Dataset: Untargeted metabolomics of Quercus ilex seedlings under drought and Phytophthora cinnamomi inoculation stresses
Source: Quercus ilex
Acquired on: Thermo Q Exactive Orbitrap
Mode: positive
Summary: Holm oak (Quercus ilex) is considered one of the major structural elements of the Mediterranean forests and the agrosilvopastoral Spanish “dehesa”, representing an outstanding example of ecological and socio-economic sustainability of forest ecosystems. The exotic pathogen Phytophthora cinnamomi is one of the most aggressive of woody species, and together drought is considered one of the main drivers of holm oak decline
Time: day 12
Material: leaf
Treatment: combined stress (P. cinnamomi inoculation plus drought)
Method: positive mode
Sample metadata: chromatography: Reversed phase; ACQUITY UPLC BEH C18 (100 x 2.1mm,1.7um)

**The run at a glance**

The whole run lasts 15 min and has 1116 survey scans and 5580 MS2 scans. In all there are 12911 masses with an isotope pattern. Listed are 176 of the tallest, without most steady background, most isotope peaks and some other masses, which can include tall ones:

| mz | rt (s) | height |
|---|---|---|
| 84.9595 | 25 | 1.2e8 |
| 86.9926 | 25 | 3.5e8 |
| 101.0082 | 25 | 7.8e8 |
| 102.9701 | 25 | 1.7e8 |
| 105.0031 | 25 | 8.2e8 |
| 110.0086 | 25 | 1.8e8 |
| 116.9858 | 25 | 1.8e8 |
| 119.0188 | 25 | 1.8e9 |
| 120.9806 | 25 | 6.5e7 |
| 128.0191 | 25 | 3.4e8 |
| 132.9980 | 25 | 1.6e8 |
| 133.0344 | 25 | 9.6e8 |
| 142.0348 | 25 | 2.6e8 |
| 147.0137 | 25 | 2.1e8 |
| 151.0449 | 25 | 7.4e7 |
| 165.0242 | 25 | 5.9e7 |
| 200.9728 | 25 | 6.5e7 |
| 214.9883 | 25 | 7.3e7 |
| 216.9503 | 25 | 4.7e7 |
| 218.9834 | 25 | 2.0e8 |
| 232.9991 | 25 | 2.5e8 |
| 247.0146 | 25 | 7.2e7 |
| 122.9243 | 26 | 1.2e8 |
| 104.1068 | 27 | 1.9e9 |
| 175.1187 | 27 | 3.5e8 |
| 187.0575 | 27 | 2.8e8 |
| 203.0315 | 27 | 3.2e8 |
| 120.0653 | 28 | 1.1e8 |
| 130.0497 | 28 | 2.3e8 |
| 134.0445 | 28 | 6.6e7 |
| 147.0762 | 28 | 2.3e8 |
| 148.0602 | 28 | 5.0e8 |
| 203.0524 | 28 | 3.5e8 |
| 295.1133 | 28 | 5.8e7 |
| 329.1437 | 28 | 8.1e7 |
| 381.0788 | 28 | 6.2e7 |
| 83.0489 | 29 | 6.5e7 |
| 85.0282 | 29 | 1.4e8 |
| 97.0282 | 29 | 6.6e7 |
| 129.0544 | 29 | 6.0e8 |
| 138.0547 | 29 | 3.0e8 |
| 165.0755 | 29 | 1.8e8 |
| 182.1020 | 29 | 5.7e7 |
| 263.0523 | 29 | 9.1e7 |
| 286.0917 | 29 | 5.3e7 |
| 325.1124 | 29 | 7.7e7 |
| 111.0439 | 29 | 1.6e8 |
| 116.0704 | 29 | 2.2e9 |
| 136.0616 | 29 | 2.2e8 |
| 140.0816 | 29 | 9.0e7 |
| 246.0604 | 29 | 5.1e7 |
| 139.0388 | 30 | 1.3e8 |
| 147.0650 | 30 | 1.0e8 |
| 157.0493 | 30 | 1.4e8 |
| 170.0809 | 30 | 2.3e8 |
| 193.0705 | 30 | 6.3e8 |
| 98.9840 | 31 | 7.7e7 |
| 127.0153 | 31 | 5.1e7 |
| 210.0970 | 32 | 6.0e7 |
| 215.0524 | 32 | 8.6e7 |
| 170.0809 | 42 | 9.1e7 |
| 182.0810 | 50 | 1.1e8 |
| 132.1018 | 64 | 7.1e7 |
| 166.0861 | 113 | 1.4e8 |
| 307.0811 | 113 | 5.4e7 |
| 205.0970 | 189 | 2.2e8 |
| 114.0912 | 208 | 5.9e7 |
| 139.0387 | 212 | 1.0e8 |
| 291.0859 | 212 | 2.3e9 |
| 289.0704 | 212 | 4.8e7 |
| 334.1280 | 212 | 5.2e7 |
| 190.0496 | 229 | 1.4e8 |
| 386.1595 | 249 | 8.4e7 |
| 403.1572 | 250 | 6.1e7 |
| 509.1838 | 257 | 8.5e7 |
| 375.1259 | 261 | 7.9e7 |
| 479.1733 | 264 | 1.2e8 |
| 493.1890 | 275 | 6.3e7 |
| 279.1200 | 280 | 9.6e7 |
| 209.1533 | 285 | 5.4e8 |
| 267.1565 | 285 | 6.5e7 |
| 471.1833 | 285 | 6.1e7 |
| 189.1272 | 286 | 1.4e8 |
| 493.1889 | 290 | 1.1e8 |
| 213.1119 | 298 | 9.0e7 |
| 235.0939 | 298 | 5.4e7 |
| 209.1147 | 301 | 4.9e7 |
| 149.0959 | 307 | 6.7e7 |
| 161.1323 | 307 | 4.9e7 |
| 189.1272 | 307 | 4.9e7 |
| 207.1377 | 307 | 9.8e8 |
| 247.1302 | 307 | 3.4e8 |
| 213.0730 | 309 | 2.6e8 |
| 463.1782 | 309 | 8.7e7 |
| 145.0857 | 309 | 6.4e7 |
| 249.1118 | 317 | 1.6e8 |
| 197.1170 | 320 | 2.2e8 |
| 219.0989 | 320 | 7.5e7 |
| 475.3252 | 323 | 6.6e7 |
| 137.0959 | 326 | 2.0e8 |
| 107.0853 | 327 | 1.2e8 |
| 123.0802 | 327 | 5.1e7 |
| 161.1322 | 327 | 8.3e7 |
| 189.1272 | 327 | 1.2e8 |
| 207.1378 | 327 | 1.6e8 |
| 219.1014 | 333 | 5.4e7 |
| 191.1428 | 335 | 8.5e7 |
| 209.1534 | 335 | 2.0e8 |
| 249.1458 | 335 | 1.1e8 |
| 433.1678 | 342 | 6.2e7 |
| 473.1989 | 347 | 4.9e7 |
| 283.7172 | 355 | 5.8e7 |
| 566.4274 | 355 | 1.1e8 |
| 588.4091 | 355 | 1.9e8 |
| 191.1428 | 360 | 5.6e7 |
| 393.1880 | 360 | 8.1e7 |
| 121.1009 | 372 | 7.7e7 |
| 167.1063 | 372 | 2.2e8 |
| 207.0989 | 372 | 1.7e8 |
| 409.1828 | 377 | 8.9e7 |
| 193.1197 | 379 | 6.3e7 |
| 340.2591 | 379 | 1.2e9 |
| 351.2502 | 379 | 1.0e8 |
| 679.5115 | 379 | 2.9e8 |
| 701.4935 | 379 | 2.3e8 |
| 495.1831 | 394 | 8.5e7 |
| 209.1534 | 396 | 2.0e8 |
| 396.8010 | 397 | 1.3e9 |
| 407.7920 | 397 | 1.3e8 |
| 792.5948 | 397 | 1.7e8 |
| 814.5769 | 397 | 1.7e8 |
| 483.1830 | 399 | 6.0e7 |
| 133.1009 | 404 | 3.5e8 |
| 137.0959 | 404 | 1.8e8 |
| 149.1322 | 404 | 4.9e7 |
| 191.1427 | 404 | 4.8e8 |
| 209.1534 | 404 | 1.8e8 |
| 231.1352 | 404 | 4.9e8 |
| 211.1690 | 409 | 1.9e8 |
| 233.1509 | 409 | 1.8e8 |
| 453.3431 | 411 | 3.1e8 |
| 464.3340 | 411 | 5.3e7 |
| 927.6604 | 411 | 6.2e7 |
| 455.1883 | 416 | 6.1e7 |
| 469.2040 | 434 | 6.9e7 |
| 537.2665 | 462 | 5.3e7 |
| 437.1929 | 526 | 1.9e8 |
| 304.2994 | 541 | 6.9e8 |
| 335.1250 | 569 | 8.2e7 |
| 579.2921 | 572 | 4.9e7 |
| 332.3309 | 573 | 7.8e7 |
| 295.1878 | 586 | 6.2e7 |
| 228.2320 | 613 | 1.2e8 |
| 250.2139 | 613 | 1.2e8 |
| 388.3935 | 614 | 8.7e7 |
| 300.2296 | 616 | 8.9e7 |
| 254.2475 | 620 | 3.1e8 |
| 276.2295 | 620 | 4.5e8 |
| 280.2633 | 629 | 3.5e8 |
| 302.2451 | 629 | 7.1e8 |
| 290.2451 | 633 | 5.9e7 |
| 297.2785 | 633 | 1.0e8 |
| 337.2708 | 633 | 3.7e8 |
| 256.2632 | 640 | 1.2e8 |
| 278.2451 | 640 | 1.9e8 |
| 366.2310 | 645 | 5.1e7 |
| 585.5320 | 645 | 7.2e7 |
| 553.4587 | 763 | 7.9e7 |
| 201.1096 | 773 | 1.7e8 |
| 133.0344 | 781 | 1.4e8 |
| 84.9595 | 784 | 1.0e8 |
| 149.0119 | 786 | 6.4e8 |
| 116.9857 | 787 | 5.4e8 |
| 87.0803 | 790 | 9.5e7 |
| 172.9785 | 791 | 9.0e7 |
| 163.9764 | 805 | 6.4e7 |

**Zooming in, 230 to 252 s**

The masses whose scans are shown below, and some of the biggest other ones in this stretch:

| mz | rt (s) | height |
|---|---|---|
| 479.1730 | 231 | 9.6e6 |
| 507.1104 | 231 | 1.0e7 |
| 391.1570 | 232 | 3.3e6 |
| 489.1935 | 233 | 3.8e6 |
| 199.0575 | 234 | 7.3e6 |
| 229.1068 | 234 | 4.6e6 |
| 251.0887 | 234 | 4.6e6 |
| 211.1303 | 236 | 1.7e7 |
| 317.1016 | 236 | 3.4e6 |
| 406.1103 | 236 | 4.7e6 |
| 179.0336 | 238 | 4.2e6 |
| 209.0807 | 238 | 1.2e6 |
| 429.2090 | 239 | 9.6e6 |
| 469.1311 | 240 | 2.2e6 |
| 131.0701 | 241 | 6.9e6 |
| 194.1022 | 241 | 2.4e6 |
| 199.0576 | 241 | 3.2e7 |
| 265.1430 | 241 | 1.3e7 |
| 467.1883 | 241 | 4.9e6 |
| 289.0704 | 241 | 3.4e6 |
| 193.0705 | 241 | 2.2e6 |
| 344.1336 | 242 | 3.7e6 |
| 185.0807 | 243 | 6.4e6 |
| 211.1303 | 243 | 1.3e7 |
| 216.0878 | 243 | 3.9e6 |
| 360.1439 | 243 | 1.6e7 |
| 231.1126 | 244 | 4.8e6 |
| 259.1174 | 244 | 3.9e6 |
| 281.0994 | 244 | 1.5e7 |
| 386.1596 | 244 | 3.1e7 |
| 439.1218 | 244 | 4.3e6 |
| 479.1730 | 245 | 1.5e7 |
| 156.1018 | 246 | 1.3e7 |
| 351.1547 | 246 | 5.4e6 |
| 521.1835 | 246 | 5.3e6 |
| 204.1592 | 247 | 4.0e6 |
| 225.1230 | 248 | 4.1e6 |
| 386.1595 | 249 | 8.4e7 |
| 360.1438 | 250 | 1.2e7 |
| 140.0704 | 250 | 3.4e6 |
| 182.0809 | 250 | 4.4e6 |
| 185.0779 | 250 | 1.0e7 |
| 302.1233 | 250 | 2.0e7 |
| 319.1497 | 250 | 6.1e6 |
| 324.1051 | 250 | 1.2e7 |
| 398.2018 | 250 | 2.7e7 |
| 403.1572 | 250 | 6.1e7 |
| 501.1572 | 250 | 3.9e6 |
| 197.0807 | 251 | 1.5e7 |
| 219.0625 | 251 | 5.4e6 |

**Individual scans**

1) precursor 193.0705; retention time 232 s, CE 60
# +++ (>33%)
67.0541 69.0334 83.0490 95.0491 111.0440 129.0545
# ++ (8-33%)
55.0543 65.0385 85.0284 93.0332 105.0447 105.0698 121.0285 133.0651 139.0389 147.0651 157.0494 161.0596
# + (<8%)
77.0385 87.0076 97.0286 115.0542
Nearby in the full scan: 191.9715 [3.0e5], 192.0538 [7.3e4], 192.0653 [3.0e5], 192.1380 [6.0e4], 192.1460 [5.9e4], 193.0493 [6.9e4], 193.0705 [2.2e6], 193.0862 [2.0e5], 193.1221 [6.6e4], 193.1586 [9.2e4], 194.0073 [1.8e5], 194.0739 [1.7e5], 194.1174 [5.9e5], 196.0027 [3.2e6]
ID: Level 2: Quinic acid | C7H12O6 | [M+H]+ | O=C(O)C1(O)CC(O)C(O)C(O)C1. (Organooxygen compounds).
Fragment ions: m/z 147.0651 C6H11O4+ (CH2O2 lost); m/z 139.0389 C7H7O3+ (3 H2O lost); m/z 129.0545 C6H9O3+ (CH2O2 + H2O lost); m/z 121.0285 C7H5O2+; m/z 111.0440 C6H7O2+; m/z 97.0286 C5H5O2+; m/z 95.0491 C6H7O+; m/z 93.0332 C6H5O+; m/z 87.0076 C3H3O3+; m/z 85.0284 C4H5O2+; m/z 83.0490 C5H7O+; m/z 69.0334 C4H5O+; m/z 67.0541 C5H7+; m/z 65.0385 C5H5+; m/z 55.0543 C4H7+

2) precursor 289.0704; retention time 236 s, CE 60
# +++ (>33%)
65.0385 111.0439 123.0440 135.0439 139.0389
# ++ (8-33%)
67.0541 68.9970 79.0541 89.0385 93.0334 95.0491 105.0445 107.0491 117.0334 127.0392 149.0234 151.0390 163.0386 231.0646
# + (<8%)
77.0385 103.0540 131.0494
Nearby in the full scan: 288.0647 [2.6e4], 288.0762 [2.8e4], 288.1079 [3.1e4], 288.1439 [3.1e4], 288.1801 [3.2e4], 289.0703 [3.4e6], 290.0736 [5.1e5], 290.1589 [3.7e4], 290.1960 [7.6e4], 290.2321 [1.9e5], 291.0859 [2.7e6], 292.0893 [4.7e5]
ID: C15H13O6+; most likely C15H12O6 as [M+H]+. No structure assigned. Confidence 0.99.
Fragment ions: m/z 231.0646 C13H11O4+ (C2H2O2 lost); m/z 163.0386 C9H7O3+; m/z 151.0390 C8H7O3+; m/z 149.0234 C8H5O3+; m/z 139.0389 C7H7O3+; m/z 135.0439 C8H7O2+; m/z 131.0494 C9H7O+; m/z 127.0392 C6H7O3+; m/z 123.0440 C7H7O2+; m/z 117.0334 C8H5O+; m/z 111.0439 C6H7O2+; m/z 107.0491 C7H7O+; m/z 103.0540 C8H7+; m/z 95.0491 C6H7O+; m/z 93.0334 C6H5O+; m/z 89.0385 C7H5+; m/z 79.0541 C6H7+; m/z 77.0385 C6H5+; m/z 68.9970 C3HO2+; m/z 67.0541 C5H7+; m/z 65.0385 C5H5+
Possible structures for C15H12O6 [M+H]+ (probability): 2-(3,4-dihydroxyphenyl)-2H-chromene-3,5,7-triol, OC1=Cc2c(O)cc(O)cc2OC1c1ccc(O)c(O)c1 (11%); O=C1Oc2cc(O)cc(O)c2CC1c1ccc(O)cc1O (3%); 2-(2,6-dihydroxyphenyl)-5,7-dihydroxy-4H-chromen-3-one, O=C1Cc2c(O)cc(O)cc2OC1c1c(O)cccc1O (3%); other (83%)

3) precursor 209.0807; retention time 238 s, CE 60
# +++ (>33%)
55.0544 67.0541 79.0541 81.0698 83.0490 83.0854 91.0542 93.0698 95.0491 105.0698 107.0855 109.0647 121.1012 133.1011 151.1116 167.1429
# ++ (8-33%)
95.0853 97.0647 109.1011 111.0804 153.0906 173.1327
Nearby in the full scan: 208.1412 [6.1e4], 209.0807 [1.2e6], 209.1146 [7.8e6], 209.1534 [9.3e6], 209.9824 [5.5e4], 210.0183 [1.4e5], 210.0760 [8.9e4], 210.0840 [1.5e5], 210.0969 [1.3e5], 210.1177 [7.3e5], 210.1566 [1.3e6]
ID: Ion formula C11H13O4+; adduct and structure open. Confidence 0.94.
Fragment ions: m/z 153.0906 C9H13O2+ (C2O2 lost); m/z 121.1012 C9H13+ (C2O4 lost); m/z 111.0804 C7H11O+ (C4H2O3 lost); m/z 109.1011 C8H13+ (C3O4 lost); m/z 109.0647 C7H9O+; m/z 107.0855 C8H11+; m/z 105.0698 C8H9+; m/z 97.0647 C6H9O+; m/z 95.0853 C7H11+; m/z 95.0491 C6H7O+; m/z 93.0698 C7H9+; m/z 91.0542 C7H7+; m/z 83.0490 C5H7O+; m/z 81.0698 C6H9+; m/z 79.0541 C6H7+; m/z 67.0541 C5H7+; m/z 55.0544 C4H7+

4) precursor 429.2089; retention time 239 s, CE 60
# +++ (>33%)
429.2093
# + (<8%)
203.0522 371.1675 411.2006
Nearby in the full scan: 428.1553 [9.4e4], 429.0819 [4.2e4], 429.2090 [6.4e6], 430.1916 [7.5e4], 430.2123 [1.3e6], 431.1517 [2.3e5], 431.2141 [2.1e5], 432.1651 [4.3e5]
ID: Tentative composition C19H34NaO9+. Confidence 0.78.
Fragment ions: m/z 429.2093 C19H34NaO9+ (precursor); m/z 371.1675 C16H28NaO8+ (C3H6O lost); m/z 203.0522 C6H12NaO6+

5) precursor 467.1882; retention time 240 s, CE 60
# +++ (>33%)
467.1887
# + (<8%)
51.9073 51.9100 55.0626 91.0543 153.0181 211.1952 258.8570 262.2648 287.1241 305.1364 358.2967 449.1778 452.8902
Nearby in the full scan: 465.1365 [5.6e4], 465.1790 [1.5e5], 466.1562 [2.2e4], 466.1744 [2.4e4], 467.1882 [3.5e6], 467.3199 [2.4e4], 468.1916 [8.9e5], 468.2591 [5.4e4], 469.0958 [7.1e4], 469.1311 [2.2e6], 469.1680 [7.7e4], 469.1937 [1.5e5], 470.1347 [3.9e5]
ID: C21H32NaO10+; most likely C21H32O10 as [M+Na]+. No structure assigned.

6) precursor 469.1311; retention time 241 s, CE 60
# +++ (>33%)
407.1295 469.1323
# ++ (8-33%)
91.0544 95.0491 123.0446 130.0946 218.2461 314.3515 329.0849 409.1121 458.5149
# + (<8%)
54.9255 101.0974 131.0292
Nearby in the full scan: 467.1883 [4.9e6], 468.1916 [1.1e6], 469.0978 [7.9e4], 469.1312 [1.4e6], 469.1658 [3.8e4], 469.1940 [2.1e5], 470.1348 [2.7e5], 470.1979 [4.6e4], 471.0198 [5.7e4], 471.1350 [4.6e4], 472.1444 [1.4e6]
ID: Tentative composition C19H26NaO12+.

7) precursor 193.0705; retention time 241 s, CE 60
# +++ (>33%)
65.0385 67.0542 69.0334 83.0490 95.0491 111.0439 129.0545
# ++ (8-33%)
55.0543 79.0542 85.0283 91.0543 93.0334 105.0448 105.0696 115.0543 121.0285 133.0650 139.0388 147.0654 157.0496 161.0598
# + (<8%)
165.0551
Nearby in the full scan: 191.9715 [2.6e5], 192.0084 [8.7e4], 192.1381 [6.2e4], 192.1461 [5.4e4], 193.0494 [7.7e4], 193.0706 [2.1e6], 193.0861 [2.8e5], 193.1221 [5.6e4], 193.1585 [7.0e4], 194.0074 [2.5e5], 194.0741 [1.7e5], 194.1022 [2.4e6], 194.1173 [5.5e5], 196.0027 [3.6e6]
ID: C7H12O6, [M+H]+: Quinic acid or an isomer (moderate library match). O=C(O)C1(O)CC(O)C(O)C(O)C1. (Organooxygen compounds).
Fragment ions: m/z 139.0388 C7H7O3+ (3 H2O lost); m/z 129.0545 C6H9O3+ (CH2O2 + H2O lost); m/z 121.0285 C7H5O2+; m/z 111.0439 C6H7O2+; m/z 95.0491 C6H7O+; m/z 93.0334 C6H5O+; m/z 85.0283 C4H5O2+; m/z 83.0490 C5H7O+; m/z 69.0334 C4H5O+; m/z 67.0542 C5H7+; m/z 65.0385 C5H5+; m/z 55.0543 C4H7+

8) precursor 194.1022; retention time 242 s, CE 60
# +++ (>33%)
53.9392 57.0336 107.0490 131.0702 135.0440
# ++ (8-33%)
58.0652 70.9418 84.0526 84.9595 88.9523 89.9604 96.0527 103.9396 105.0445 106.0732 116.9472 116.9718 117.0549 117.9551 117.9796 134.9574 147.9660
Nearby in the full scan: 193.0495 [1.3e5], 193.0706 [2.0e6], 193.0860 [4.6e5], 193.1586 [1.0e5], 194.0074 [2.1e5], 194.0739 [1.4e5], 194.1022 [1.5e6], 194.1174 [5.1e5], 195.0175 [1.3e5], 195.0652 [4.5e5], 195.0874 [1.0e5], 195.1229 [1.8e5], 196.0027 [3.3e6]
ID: Ion formula C7H16NO5+; adduct and structure open.

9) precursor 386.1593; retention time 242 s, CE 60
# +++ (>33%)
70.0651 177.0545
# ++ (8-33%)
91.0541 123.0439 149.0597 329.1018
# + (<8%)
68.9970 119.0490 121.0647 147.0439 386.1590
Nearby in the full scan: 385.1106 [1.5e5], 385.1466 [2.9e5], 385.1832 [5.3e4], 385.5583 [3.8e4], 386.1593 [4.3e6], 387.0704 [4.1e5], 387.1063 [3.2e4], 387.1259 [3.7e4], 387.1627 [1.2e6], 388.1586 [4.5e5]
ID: Ion formula C21H24NO6+; adduct and structure open. This ion alone may not settle the call. Confidence 0.91.
Fragment ions: m/z 386.1590 C21H24NO6+ (precursor); m/z 329.1018 C18H17O6+ (C3H7N lost); m/z 177.0545 C10H9O3+; m/z 149.0597 C9H9O2+; m/z 147.0439 C9H7O2+; m/z 123.0439 C7H7O2+; m/z 121.0647 C8H9O+; m/z 119.0490 C8H7O+; m/z 91.0541 C7H7+; m/z 70.0651 C4H8N+; m/z 68.9970 C3HO2+

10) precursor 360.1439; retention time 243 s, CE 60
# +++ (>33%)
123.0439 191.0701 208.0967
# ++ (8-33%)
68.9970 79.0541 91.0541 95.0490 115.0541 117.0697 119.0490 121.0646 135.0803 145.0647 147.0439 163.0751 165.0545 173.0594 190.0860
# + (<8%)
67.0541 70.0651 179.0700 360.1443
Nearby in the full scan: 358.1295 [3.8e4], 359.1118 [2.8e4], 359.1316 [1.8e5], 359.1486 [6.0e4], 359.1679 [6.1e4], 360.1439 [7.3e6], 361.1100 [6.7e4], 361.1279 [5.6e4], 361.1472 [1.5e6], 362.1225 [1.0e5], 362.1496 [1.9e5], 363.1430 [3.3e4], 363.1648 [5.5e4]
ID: C19H22NO6+; most likely C19H21NO6 as [M+H]+. No structure assigned. Confidence 0.91. Likely class: Flavonoids.
Fragment ions: m/z 360.1443 C19H22NO6+ (precursor); m/z 208.0967 C11H14NO3+; m/z 191.0701 C11H11O3+; m/z 190.0860 C11H12NO2+; m/z 179.0700 C10H11O3+; m/z 173.0594 C11H9O2+; m/z 165.0545 C9H9O3+; m/z 163.0751 C10H11O2+; m/z 147.0439 C9H7O2+; m/z 145.0647 C10H9O+; m/z 135.0803 C9H11O+; m/z 123.0439 C7H7O2+; m/z 121.0646 C8H9O+; m/z 119.0490 C8H7O+; m/z 117.0697 C9H9+; m/z 115.0541 C9H7+; m/z 95.0490 C6H7O+; m/z 91.0541 C7H7+; m/z 79.0541 C6H7+; m/z 70.0651 C4H8N+; m/z 68.9970 C3HO2+; m/z 67.0541 C5H7+
Possible structures for C19H21NO6 [M+H]+ (probability): Oc1ccc(C2Oc3cc(O)c(C4CCCN4)c(O)c3CC2O)cc1O (in silico) (12%); Oc1ccc(C2Oc3c(c(O)cc(O)c3C3CCCN3)CC2O)cc1O (in silico) (3%); other (85%)

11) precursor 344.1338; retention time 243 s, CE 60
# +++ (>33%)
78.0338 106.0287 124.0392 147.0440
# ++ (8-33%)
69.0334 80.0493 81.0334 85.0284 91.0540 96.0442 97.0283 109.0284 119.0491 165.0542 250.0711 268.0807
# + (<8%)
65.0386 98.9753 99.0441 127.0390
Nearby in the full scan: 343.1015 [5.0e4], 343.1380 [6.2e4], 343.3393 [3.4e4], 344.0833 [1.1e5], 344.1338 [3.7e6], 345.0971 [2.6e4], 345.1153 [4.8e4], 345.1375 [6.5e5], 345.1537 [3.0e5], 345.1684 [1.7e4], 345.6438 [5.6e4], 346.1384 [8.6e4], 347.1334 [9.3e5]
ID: Tentative composition C15H22NO8+. This ion alone may not settle the call. Confidence 0.88.
Fragment ions: m/z 268.0807 C12H14NO6+ (C3H8O2 lost); m/z 250.0711 C12H12NO5+; m/z 165.0542 C9H9O3+; m/z 147.0440 C9H7O2+; m/z 127.0390 C6H7O3+; m/z 119.0491 C8H7O+; m/z 109.0284 C6H5O2+; m/z 99.0441 C5H7O2+; m/z 97.0283 C5H5O2+; m/z 91.0540 C7H7+; m/z 85.0284 C4H5O2+; m/z 81.0334 C5H5O+; m/z 69.0334 C4H5O+; m/z 65.0386 C5H5+

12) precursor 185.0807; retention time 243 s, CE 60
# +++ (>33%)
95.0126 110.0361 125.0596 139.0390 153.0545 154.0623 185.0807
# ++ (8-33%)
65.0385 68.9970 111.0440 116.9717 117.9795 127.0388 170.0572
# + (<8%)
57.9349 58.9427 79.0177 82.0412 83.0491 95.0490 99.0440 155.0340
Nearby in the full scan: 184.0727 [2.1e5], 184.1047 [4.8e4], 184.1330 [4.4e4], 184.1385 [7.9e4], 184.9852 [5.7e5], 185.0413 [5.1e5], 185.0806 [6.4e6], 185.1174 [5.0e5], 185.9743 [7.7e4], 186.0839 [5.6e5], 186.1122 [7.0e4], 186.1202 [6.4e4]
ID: C9H13O4+; most likely C9H12O4 as [M+H]+. No structure assigned. Confidence 0.96. Likely class: Phenols.
Fragment ions: m/z 185.0807 C9H13O4+ (precursor); m/z 155.0340 C7H7O4+ (C2H6 lost); m/z 154.0623 C8H10O3+•; m/z 153.0545 C8H9O3+ (CH4O lost); m/z 139.0390 C7H7O3+ (C2H6O lost); m/z 127.0388 C6H7O3+ (C3H6O lost); m/z 125.0596 C7H9O2+ (C2H4O2 lost); m/z 111.0440 C6H7O2+ (C3H6O2 lost); m/z 110.0361 C6H6O2+•; m/z 99.0440 C5H7O2+ (C4H6O2 lost); m/z 95.0490 C6H7O+ (C3H6O3 lost); m/z 95.0126 C5H3O2+ (C4H10O2 lost); m/z 83.0491 C5H7O+; m/z 79.0177 C5H3O+; m/z 68.9970 C3HO2+; m/z 65.0385 C5H5+
Possible structures for C9H12O4 [M+H]+ (probability): 3,4,5-Trimethoxyphenol, COc1cc(O)cc(OC)c1OC (18%); 2,4,5-trimethoxyphenol, COc1cc(OC)c(OC)cc1O (6%); 2,3,5-trimethoxyphenol, COc1cc(O)c(OC)c(OC)c1 (6%); other (70%)

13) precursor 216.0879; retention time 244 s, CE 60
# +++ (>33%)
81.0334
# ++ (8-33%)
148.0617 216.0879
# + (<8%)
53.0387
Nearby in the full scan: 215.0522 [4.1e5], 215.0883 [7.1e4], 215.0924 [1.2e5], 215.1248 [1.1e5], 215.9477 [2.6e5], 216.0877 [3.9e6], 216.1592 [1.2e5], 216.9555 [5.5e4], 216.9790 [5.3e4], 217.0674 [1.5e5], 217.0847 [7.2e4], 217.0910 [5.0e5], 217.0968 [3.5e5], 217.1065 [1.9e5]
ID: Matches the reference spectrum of kinetin. Formula C10H9N5O, ion [M+H]+, structure c1coc(CNc2[nH]cnc3ncnc2-3)c1.
Fragment ions: m/z 216.0879 C10H10N5O+ (precursor); m/z 148.0617 C6H6N5+ (C4H4O lost); m/z 81.0334 C5H5O+; m/z 53.0387 C4H5+

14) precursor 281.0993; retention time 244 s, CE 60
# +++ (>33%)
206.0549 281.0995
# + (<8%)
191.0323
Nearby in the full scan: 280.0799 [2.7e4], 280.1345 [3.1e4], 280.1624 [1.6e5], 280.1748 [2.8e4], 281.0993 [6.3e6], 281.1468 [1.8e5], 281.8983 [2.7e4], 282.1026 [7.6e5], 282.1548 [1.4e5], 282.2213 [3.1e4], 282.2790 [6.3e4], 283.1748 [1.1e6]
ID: C12H18NaO6+; most likely C12H18O6 as [M+Na]+. No structure assigned. Confidence 0.97.
Fragment ions: m/z 281.0995 C12H18NaO6+ (precursor); m/z 206.0549 C9H11NaO4+•
Possible structures for C12H18O6 [M+Na]+ (probability): 3-[4-(hydroxymethyl)-2,6-dimethoxyphenoxy]propane-1,2-diol, COc1cc(CO)cc(OC)c1OCC(O)CO (12%); 3-(3,4,5-trimethoxyphenoxy)propane-1,2-diol, COc1cc(OCC(O)CO)cc(OC)c1OC (4%); other (84%)

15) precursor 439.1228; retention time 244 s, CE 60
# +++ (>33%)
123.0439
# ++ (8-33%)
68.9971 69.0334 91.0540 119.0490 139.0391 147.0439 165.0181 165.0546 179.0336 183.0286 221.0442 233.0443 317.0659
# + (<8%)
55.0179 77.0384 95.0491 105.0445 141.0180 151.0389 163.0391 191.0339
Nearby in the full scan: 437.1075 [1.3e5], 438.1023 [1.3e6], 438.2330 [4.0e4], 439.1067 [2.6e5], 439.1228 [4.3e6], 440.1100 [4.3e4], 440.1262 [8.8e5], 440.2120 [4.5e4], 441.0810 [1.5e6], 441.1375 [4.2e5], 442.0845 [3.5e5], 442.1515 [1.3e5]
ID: C20H23O11+; most likely C20H22O11 as [M+H]+. No structure assigned. Confidence 0.99.
Fragment ions: m/z 317.0659 C16H13O7+; m/z 233.0443 C12H9O5+; m/z 221.0442 C11H9O5+; m/z 191.0339 C10H7O4+; m/z 183.0286 C8H7O5+; m/z 179.0336 C9H7O4+; m/z 165.0546 C9H9O3+; m/z 165.0181 C8H5O4+; m/z 163.0391 C9H7O3+; m/z 151.0389 C8H7O3+; m/z 147.0439 C9H7O2+; m/z 141.0180 C6H5O4+; m/z 139.0391 C7H7O3+; m/z 123.0439 C7H7O2+; m/z 119.0490 C8H7O+; m/z 95.0491 C6H7O+; m/z 91.0540 C7H7+; m/z 77.0384 C6H5+; m/z 69.0334 C4H5O+; m/z 68.9971 C3HO2+; m/z 55.0179 C3H3O+

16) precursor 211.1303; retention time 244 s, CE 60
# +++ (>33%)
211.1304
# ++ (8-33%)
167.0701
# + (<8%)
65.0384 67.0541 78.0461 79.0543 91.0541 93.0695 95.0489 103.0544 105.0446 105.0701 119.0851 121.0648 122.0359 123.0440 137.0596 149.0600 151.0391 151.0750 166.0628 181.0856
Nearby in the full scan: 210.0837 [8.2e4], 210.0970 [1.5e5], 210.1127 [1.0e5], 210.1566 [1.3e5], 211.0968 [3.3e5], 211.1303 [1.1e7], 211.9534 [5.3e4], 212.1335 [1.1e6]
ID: Tentative composition C10H20NaO3+.

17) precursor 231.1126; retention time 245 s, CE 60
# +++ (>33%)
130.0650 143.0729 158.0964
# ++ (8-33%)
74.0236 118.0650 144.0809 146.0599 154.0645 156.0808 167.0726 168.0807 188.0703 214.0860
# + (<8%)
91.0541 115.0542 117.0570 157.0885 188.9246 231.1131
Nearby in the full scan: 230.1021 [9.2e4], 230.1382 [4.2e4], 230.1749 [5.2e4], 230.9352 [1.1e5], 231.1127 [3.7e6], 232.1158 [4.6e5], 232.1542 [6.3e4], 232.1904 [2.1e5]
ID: [M+H]+, C13H14N2O2, CC1NC(C(=O)O)Cc2c1[nH]c1ccccc21, Tetrahydroharman-3-carboxylic acid [level 2].
Fragment ions: m/z 231.1131 C13H15N2O2+ (precursor); m/z 214.0860 C13H12NO2+ (NH3 lost); m/z 188.0703 C11H10NO2+ (C2H5N lost); m/z 168.0807 C12H10N+ (CH5NO2 lost); m/z 158.0964 C11H12N+ (C2H3NO2 lost); m/z 156.0808 C11H10N+ (C2H5NO2 lost); m/z 154.0645 C11H8N+ (C2H7NO2 lost); m/z 146.0599 C9H8NO+ (C4H7NO lost); m/z 144.0809 C10H10N+ (C3H5NO2 lost); m/z 143.0729 C10H9N+•; m/z 130.0650 C9H8N+ indolylmethyl (quinolinium); m/z 118.0650 C8H8N+; m/z 115.0542 C9H7+; m/z 74.0236 C2H4NO2+

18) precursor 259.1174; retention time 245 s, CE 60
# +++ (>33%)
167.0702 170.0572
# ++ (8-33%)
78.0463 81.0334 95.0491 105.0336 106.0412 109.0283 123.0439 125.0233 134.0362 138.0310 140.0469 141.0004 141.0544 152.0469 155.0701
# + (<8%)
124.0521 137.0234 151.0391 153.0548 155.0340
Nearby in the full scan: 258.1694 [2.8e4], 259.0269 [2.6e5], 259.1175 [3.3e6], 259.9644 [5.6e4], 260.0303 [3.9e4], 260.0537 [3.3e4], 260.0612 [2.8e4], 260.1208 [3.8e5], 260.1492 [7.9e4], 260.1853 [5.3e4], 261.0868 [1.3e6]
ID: Elutes with scan 14, and the two masses fit one molecule, C12H18O6, as [M+Na]+ there and [M+H]+ here. The ion is then C12H19O6+.
Fragment ions: m/z 170.0572 C8H10O4+•; m/z 167.0702 C9H11O3+ (C3H8O3 lost); m/z 155.0701 C8H11O3+; m/z 155.0340 C7H7O4+; m/z 153.0548 C8H9O3+; m/z 152.0469 C8H8O3+•; m/z 141.0544 C7H9O3+; m/z 140.0469 C7H8O3+•; m/z 138.0310 C7H6O3+•; m/z 137.0234 C7H5O3+; m/z 125.0233 C6H5O3+; m/z 123.0439 C7H7O2+; m/z 109.0283 C6H5O2+; m/z 106.0412 C7H6O+•; m/z 105.0336 C7H5O+; m/z 95.0491 C6H7O+; m/z 81.0334 C5H5O+; m/z 78.0463 C6H6+•
Possible structures for C12H18O6 [M+H]+ (probability): 3-[4-(hydroxymethyl)-2,6-dimethoxyphenoxy]propane-1,2-diol, COc1cc(CO)cc(OC)c1OCC(O)CO (28%); [4-methoxy-3,5-bis(methoxymethoxy)phenyl]methanol, COCOc1cc(CO)cc(OCOC)c1OC (4%); COc1cc(CO)cc(OC)c1OC(CO)CO (in silico) (3%); other (65%)

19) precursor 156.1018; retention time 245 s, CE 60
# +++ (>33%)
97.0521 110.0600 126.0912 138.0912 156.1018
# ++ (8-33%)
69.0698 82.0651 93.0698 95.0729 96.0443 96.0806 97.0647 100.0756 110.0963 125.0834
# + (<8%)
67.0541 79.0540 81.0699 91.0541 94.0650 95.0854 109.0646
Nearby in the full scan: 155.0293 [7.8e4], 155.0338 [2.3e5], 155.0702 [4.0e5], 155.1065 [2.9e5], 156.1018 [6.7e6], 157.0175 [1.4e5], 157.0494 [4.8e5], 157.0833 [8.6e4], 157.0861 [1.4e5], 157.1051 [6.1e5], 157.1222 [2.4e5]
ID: C8H14NO2+; most likely C8H13NO2 as [M+H]+. No structure assigned. Confidence 0.79.
Fragment ions: m/z 156.1018 C8H14NO2+ (precursor); m/z 138.0912 C8H12NO+ (H2O lost); m/z 126.0912 C7H12NO+ (CH2O lost); m/z 110.0963 C7H12N+ (CH2O2 lost); m/z 110.0600 C6H8NO+ (C2H6O lost); m/z 109.0646 C7H9O+ (CH5NO lost); m/z 100.0756 C5H10NO+ (C3H4O lost); m/z 97.0647 C6H9O+ (C2H5NO lost); m/z 96.0806 C6H10N+ (C2H4O2 lost); m/z 96.0443 C5H6NO+ (C3H8O lost); m/z 95.0854 C7H11+ (CH3NO2 lost); m/z 94.0650 C6H8N+ (C2H6O2 lost); m/z 93.0698 C7H9+ (CH5NO2 lost); m/z 91.0541 C7H7+; m/z 82.0651 C5H8N+ (C3H6O2 lost); m/z 81.0699 C6H9+ (C2H5NO2 lost); m/z 79.0540 C6H7+ (C2H7NO2 lost); m/z 69.0698 C5H9+ (C3H5NO2 lost); m/z 67.0541 C5H7+ (C3H7NO2 lost)

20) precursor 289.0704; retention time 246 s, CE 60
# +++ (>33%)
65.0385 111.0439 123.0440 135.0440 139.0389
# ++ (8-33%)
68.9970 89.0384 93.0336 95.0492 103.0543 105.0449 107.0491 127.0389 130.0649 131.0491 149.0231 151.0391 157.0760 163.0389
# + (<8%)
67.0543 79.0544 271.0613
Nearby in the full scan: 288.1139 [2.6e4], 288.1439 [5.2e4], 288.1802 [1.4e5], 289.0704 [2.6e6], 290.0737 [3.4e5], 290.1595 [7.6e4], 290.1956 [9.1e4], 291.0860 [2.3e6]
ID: C15H13O6+; most likely C15H12O6 as [M+H]+. No structure assigned. Confidence 0.99.
Fragment ions: m/z 163.0389 C9H7O3+; m/z 151.0391 C8H7O3+; m/z 149.0231 C8H5O3+; m/z 139.0389 C7H7O3+; m/z 135.0440 C8H7O2+; m/z 131.0491 C9H7O+; m/z 127.0389 C6H7O3+; m/z 123.0440 C7H7O2+; m/z 111.0439 C6H7O2+; m/z 107.0491 C7H7O+; m/z 103.0543 C8H7+; m/z 95.0492 C6H7O+; m/z 93.0336 C6H5O+; m/z 89.0384 C7H5+; m/z 79.0544 C6H7+; m/z 68.9970 C3HO2+; m/z 67.0543 C5H7+; m/z 65.0385 C5H5+
Possible structures for C15H12O6 [M+H]+ (probability): 2-(3,4-dihydroxyphenyl)-2H-chromene-3,5,7-triol, OC1=Cc2c(O)cc(O)cc2OC1c1ccc(O)c(O)c1 (11%); O=C1Oc2cc(O)cc(O)c2CC1c1ccc(O)cc1O (3%); 2-(2,6-dihydroxyphenyl)-5,7-dihydroxy-4H-chromen-3-one, O=C1Cc2c(O)cc(O)cc2OC1c1c(O)cccc1O (3%); other (83%)

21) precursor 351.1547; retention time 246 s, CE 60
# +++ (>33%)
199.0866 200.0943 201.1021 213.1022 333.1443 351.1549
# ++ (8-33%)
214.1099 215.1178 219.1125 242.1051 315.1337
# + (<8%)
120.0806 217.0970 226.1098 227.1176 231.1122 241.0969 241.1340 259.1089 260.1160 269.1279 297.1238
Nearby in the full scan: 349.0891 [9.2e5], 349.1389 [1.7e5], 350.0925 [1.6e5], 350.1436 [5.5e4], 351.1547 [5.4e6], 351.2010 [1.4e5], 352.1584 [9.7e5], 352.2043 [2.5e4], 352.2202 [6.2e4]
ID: C17H23N2O6+; most likely C17H22N2O6 as [M+H]+. No structure assigned. Confidence 0.79.
Fragment ions: m/z 351.1549 C17H23N2O6+ (precursor); m/z 333.1443 C17H21N2O5+ (H2O lost); m/z 315.1337 C17H19N2O4+ (2 H2O lost); m/z 297.1238 C17H17N2O3+ (3 H2O lost); m/z 269.1279 C16H17N2O2+; m/z 242.1051 C14H14N2O2+•; m/z 241.1340 C15H17N2O+; m/z 241.0969 C14H13N2O2+; m/z 231.1122 C13H15N2O2+; m/z 227.1176 C14H15N2O+; m/z 226.1098 C14H14N2O+•; m/z 219.1125 C12H15N2O2+; m/z 217.0970 C12H13N2O2+; m/z 215.1178 C13H15N2O+; m/z 214.1099 C13H14N2O+•; m/z 213.1022 C13H13N2O+; m/z 201.1021 C12H13N2O+; m/z 200.0943 C12H12N2O+•; m/z 199.0866 C12H11N2O+; m/z 120.0806 C8H10N+

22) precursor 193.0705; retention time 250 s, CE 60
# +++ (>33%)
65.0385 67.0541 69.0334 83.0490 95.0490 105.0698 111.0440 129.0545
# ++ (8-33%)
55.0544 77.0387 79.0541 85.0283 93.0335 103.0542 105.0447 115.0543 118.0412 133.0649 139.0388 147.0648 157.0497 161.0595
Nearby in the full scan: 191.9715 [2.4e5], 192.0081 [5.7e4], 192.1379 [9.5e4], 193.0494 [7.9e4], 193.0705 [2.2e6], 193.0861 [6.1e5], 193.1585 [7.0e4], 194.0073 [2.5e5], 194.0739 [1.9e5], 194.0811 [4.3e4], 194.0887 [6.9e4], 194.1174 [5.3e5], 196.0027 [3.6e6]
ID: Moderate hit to Quinic acid, O=C(O)C1(O)CC(O)C(O)C(O)C1; C7H12O6 as [M+H]+. The formula is firmer than the structure.
Fragment ions: m/z 157.0497 C7H9O4+ (2 H2O lost); m/z 147.0648 C6H11O4+ (CH2O2 lost); m/z 139.0388 C7H7O3+ (3 H2O lost); m/z 129.0545 C6H9O3+ (CH2O2 + H2O lost); m/z 111.0440 C6H7O2+; m/z 95.0490 C6H7O+; m/z 93.0335 C6H5O+; m/z 85.0283 C4H5O2+; m/z 83.0490 C5H7O+; m/z 69.0334 C4H5O+; m/z 67.0541 C5H7+; m/z 65.0385 C5H5+; m/z 55.0544 C4H7+

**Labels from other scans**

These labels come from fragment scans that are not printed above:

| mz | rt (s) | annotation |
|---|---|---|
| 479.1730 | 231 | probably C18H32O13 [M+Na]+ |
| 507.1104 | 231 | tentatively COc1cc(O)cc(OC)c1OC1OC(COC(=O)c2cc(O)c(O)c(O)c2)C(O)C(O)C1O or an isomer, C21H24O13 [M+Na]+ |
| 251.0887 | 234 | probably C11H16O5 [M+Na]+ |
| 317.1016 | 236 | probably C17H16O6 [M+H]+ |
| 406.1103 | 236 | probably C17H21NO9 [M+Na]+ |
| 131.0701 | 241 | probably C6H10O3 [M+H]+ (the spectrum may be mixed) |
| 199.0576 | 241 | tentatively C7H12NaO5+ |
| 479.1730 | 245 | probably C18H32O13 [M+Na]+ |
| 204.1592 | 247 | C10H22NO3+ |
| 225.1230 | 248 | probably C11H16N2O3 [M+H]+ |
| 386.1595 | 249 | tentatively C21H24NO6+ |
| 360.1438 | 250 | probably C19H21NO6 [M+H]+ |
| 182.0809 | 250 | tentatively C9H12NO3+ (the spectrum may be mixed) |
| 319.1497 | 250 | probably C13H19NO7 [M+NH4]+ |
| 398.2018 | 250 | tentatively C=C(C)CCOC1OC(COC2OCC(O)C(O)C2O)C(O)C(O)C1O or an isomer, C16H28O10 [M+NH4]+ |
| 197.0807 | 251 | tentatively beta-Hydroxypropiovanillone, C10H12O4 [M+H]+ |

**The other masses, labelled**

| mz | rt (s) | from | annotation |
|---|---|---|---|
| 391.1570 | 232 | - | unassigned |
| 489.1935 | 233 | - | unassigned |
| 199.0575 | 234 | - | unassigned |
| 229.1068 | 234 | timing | probably [M+H]+ of the molecule that gives 251.0887 (C11H16O5) |
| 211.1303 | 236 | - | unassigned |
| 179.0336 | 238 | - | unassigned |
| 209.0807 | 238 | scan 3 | C11H13O4+ |
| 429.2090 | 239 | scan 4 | tentatively C19H34NaO9+ |
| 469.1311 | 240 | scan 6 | tentatively C19H26NaO12+ |
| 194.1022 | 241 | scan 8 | probably C7H16NO5+ |
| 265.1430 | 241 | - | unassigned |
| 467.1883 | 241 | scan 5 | probably C21H32O10 [M+Na]+ |
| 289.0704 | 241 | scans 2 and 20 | probably C15H12O6 [M+H]+ |
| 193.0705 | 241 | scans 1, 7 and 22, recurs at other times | putatively Quinic acid, C7H12O6 [M+H]+ (perhaps background, or a peak's tail) |
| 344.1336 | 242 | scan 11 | tentatively C15H22NO8+ |
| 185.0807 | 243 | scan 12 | probably C9H12O4 [M+H]+ |
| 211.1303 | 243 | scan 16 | tentatively C10H20NaO3+ |
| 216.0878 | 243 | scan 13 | putatively kinetin, C10H9N5O [M+H]+ |
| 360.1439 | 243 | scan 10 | probably C19H21NO6 [M+H]+ |
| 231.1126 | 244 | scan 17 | putatively Tetrahydroharman-3-carboxylic acid, C13H14N2O2 [M+H]+ |
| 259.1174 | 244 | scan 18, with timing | probably [M+H]+ of the molecule that gives 281.0994 (C12H18O6) |
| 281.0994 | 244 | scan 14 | probably C12H18O6 [M+Na]+ |
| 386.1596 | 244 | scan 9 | probably C21H24NO6+ |
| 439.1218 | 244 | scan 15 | probably C20H22O11 [M+H]+ |
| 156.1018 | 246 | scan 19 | probably C8H13NO2 [M+H]+ |
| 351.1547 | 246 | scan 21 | probably C17H22N2O6 [M+H]+ |
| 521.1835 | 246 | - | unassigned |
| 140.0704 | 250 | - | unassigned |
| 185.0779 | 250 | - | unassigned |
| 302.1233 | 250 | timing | probably [M+H]+ of the molecule that gives 319.1497 (C13H19NO7) |
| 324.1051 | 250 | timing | probably [M+Na]+ of the molecule that gives 319.1497 (C13H19NO7) |
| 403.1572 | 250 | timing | probably [M+Na]+ of the molecule that gives 398.2018 (tentatively C=C(C)CCOC1OC(COC2OCC(O)C(O)C2O)C(O)C(O)C1O or an isomer) |
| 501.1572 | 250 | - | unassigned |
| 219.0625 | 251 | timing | probably [M+Na]+ of the molecule that gives 197.0807 (tentatively beta-Hydroxypropiovanillone) |

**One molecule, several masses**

- At 234 s, 2 masses probably come from one molecule, C11H16O5: 251.0887 [M+Na]+ and 229.1068 [M+H]+.
- At 244 s, 2 masses probably come from one molecule, C12H18O6: 281.0994 [M+Na]+ and 259.1174 [M+H]+.
- At 250 s, 2 masses probably come from one molecule, tentatively C=C(C)CCOC1OC(COC2OCC(O)C(O)C2O)C(O)C(O)C1O or an isomer (C16H28O10): 398.2018 [M+NH4]+ and 403.1572 [M+Na]+.
- At 250 s, 3 masses probably come from one molecule, C13H19NO7: 319.1497 [M+NH4]+, 302.1233 [M+H]+ and 324.1051 [M+Na]+.
- At 251 s, 2 masses probably come from one molecule, tentatively beta-Hydroxypropiovanillone (C10H12O4): 197.0807 [M+H]+ and 219.0625 [M+Na]+.